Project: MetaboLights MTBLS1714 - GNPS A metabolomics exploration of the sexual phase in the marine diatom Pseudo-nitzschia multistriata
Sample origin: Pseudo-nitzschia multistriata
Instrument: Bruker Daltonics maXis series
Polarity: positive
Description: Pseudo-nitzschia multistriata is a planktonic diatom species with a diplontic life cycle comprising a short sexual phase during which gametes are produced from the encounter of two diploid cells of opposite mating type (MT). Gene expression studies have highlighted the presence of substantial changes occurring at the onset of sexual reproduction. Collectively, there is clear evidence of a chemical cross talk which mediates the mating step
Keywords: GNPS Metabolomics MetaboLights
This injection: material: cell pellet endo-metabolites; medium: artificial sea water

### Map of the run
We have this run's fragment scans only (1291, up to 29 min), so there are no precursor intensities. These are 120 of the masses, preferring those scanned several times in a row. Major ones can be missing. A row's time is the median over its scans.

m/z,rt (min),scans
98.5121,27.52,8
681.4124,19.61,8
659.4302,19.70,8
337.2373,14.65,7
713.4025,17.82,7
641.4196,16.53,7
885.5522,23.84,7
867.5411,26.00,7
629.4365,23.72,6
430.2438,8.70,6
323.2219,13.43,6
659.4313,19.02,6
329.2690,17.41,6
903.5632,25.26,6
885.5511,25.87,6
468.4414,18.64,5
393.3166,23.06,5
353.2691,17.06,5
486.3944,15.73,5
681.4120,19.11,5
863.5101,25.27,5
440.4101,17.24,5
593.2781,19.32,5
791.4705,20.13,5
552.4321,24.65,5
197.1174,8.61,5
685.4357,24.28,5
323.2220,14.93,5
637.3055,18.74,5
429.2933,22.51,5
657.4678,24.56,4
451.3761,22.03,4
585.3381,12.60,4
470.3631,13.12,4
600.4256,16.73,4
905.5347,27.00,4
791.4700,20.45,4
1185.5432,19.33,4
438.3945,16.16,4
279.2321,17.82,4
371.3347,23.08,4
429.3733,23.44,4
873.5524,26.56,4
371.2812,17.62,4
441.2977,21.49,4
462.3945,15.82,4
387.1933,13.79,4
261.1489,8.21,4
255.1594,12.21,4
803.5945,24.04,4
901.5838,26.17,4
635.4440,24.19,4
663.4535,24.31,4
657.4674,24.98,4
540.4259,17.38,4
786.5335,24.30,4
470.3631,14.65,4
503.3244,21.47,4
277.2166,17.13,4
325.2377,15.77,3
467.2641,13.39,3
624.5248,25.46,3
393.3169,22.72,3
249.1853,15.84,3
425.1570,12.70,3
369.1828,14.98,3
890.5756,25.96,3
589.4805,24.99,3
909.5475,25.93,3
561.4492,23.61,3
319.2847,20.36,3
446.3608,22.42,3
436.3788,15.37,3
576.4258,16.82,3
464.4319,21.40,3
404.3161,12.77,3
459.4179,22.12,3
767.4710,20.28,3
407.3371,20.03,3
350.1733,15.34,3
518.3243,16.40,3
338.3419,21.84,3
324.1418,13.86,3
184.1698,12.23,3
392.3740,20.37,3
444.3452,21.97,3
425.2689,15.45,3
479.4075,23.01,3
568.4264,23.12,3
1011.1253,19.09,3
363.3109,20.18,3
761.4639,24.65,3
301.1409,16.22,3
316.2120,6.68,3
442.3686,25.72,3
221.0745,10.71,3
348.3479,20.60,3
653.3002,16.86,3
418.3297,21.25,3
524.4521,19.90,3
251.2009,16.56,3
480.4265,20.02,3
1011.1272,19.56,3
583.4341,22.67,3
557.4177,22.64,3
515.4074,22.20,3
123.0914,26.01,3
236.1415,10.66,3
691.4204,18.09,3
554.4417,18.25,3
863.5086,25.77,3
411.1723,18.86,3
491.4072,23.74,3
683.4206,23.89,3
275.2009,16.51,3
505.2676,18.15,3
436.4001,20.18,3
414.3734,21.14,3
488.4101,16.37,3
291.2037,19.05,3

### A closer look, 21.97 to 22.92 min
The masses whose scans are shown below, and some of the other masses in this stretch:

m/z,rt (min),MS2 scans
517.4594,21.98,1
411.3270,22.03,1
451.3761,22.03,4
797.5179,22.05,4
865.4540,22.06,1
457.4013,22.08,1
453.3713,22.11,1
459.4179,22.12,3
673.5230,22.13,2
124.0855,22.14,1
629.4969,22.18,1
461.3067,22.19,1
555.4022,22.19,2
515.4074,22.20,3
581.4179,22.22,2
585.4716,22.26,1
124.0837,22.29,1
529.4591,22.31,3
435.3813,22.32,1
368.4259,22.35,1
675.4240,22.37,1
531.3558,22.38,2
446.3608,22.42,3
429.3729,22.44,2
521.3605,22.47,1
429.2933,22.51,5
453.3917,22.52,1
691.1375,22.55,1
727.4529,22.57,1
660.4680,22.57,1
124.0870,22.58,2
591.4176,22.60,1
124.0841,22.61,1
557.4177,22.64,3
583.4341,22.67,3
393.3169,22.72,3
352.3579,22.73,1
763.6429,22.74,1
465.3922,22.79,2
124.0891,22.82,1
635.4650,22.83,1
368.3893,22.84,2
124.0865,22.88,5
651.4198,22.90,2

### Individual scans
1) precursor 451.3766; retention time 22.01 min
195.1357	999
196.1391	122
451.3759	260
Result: Ion C26H52NaO4+, likely [M+Na]+ of C26H52O4; structure open. Estimated probability 0.77.
Annotated peaks:
- 195.1357: C10H20NaO2+
- 451.3759: C26H52NaO4+ (precursor)

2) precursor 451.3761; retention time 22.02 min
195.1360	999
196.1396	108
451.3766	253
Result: Tentative composition C26H52NaO4+. Estimated probability 0.53.
Annotated peaks:
- 195.1360: C10H20NaO2+
- 451.3766: C26H52NaO4+ (precursor)

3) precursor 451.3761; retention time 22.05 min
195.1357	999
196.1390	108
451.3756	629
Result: Tentative composition C26H52NaO4+. Estimated probability 0.53.
Annotated peaks:
- 195.1357: C10H20NaO2+
- 451.3756: C26H52NaO4+ (precursor)

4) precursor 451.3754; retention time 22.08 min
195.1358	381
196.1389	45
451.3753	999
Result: Ion C26H52NaO4+, likely [M+Na]+ of C26H52O4; structure open. Estimated probability 0.77.
Annotated peaks:
- 195.1358: C10H20NaO2+
- 451.3753: C26H52NaO4+ (precursor)

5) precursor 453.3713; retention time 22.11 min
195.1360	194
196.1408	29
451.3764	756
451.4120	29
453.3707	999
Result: Ion C29H50NaO2+, likely [M+Na]+ of C29H50O2; structure open.

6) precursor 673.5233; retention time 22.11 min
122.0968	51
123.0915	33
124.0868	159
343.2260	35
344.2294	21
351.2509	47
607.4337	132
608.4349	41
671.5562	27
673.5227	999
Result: Low-mass fragments fit 124.0868 C6H10N3+, 123.0915 C7H11N2+, 122.0968 C8H12N+.

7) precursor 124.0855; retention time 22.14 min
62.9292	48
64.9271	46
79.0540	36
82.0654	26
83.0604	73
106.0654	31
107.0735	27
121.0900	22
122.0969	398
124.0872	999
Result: Low-mass fragments fit 83.0604 C4H7N2+, 82.0654 C5H8N+, 79.0540 C6H7+.

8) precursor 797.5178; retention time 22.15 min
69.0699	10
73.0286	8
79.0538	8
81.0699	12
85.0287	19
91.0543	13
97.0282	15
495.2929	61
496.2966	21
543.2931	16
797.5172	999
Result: Low-mass fragments fit 97.0282 C5H5O2+, 91.0543 C7H7+, 85.0287 C4H5O2+, 81.0699 C6H9+, 79.0538 C6H7+, 73.0286 C3H5O2+, 69.0699 C5H9+. Often a marker: 91.0543 (benzyl or tropylium); isomers are possible.

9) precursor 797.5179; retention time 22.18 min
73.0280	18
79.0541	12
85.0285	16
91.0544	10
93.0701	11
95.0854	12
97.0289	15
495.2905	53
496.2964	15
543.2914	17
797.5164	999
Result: Low-mass fragments fit 97.0289 C5H5O2+, 95.0854 C7H11+, 93.0701 C7H9+, 91.0544 C7H7+, 85.0285 C4H5O2+, 79.0541 C6H7+, 73.0280 C3H5O2+. Often a marker: 91.0544 (benzyl or tropylium); isomers are possible.

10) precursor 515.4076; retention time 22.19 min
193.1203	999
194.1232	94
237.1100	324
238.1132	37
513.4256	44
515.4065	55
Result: Formula candidates: C31H56NaO4+ 0.09.

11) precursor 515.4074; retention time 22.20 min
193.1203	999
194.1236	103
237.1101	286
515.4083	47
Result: Formula candidates: C31H56NaO4+ 0.09.

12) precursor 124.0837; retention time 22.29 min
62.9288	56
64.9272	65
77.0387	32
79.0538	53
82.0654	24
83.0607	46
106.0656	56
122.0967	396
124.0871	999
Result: Not annotated.

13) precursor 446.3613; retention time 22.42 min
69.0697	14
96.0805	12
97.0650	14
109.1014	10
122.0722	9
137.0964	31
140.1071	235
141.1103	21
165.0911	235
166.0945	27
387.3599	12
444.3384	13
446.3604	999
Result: Low-mass fragments fit 140.1071 C8H14NO+, 137.0964 C9H13O+, 97.0650 C6H9O+, 96.0805 C6H10N+, 69.0697 C5H9+.

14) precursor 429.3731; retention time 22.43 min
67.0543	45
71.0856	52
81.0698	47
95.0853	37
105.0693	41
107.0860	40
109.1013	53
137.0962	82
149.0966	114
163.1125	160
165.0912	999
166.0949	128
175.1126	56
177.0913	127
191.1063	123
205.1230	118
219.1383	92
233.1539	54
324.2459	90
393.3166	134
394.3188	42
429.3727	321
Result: The ion is C29H49O2+. Estimated probability 0.98.
Annotated peaks:
- 67.0543: C5H7+
- 71.0856: C5H11+
- 81.0698: C6H9+
- 105.0693: C8H9+
- 107.0860: C8H11+
- 109.1013: C8H13+
- 137.0962: C9H13O+
- 149.0966: C10H13O+
- 163.1125: C11H15O+
- 165.0912: C10H13O2+
- 175.1126: C12H15O+
- 177.0913: C11H13O2+
- 191.1063: C12H15O2+
- 205.1230: C13H17O2+
- 219.1383: C14H19O2+
- 233.1539: C15H21O2+ (loss of C14H28)
- 429.3727: C29H49O2+ (precursor)
Possible structures for C29H48O2 [M+H]+ (probability):
- Cc1c(C)c2c(c(C)c1O)CCC(C)(C=CCC(C)CCCC(C)CCCC(C)C)O2 0.26
- other 0.74

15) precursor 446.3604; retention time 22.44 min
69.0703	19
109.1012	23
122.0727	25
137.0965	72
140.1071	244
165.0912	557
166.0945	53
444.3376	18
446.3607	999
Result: Low-mass fragments fit 140.1071 C8H14NO+, 137.0965 C9H13O+.

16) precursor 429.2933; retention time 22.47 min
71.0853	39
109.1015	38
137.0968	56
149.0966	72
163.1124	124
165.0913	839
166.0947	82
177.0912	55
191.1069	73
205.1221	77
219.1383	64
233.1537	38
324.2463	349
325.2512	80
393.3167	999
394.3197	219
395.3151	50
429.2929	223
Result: Neutral losses: HCl to 393.3167. Low-mass fragments fit 163.1124 C11H15O+, 149.0966 C10H13O+, 137.0968 C9H13O+.

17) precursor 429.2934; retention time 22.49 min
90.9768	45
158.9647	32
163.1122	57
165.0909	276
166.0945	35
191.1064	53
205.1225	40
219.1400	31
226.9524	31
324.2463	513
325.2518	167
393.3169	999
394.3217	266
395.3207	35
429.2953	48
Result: Neutral losses: HCl to 393.3169. Low-mass fragments fit 163.1122 C11H15O+.

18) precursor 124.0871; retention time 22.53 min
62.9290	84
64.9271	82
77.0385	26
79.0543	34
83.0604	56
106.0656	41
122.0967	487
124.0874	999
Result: Tentative composition C6H10N3+.

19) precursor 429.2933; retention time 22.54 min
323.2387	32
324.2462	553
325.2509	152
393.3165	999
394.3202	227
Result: Formula candidates: C28H42ClO+ 0.08. Neutral losses: HCl to 393.3165.

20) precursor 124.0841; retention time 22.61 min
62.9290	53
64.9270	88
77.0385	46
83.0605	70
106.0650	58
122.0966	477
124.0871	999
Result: Unassigned.

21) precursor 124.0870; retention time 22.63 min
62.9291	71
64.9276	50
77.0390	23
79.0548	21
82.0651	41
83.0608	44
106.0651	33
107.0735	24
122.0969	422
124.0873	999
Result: Tentative composition C6H10N3+.

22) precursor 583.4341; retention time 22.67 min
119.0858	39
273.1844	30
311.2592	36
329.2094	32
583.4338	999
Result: Tentative composition C35H60NaO5+.
Annotated peaks:
- 119.0858: C9H11+
- 273.1844: C18H25O2+
- 311.2592: C19H35O3+
- 329.2094: C19H30NaO3+
- 583.4338: C35H60NaO5+ (precursor)

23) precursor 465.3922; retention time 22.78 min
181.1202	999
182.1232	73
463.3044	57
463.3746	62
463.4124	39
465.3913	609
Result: Tentative composition C27H54NaO4+.
Annotated peaks:
- 181.1202: C9H18NaO2+
- 465.3913: C27H54NaO4+ (precursor)

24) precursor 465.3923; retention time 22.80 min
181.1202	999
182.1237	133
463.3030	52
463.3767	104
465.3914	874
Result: Tentative composition C27H54NaO4+.
Annotated peaks:
- 181.1202: C9H18NaO2+
- 465.3914: C27H54NaO4+ (precursor)

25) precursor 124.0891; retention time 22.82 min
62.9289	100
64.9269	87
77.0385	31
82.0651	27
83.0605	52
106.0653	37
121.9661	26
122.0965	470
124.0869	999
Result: No confident match or formula.

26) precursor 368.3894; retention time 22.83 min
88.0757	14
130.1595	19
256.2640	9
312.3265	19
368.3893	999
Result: Ion C24H50NO+, likely [M+H]+ of C24H49NO; structure open. Estimated probability 1.00.
Annotated peaks:
- 88.0757: C4H10NO+
- 130.1595: C8H20N+
- 256.2640: C16H34NO+ (loss of C8H16)
- 312.3265: C20H42NO+ (loss of C4H8)
- 368.3893: C24H50NO+ (precursor)
Possible structures for C24H49NO [M+H]+ (probability):
- N,N-dibutylhexadecanamide, CCCCCCCCCCCCCCCC(=O)N(CCCC)CCCC 0.11
- N-octylhexadecanamide, CCCCCCCCCCCCCCCC(=O)NCCCCCCCC 0.10
- other 0.79

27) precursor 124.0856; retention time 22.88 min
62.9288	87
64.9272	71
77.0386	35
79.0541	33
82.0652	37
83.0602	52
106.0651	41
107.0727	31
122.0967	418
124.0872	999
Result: Low-mass fragments fit 83.0602 C4H7N2+, 82.0652 C5H8N+, 79.0541 C6H7+, 77.0386 C6H5+.

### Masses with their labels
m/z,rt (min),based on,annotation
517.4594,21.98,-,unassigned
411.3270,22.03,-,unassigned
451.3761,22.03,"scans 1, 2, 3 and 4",probably C26H52O4 [M+Na]+
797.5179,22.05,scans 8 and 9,unassigned
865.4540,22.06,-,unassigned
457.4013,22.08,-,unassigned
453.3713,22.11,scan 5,probably C29H50O2 [M+Na]+
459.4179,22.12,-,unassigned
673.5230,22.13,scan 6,unassigned
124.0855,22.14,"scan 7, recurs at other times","unassigned (perhaps background, or a peak's tail)"
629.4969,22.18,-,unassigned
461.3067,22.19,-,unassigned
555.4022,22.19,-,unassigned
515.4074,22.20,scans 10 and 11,unassigned
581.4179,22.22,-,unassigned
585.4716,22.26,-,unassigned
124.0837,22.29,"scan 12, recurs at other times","unassigned (perhaps background, or a peak's tail)"
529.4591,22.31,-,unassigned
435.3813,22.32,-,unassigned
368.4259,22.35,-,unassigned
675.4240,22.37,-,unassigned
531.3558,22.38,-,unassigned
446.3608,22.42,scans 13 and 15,unassigned
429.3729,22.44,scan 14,C29H49O2+
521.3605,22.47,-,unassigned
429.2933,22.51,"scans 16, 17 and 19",unassigned
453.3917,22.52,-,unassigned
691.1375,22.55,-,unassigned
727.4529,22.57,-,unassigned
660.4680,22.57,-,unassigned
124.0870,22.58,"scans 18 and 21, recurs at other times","tentatively C6H10N3+ (perhaps background, or a peak's tail)"
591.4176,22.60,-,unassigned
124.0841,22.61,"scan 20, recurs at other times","unassigned (perhaps background, or a peak's tail)"
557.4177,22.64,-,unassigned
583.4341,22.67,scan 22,tentatively C35H60NaO5+
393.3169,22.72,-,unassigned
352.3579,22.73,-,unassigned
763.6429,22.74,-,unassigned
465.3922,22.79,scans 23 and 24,tentatively C27H54NaO4+
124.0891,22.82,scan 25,unassigned
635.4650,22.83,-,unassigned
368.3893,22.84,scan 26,probably C24H49NO [M+H]+
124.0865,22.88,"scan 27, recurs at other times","unassigned (perhaps background, or a peak's tail)"
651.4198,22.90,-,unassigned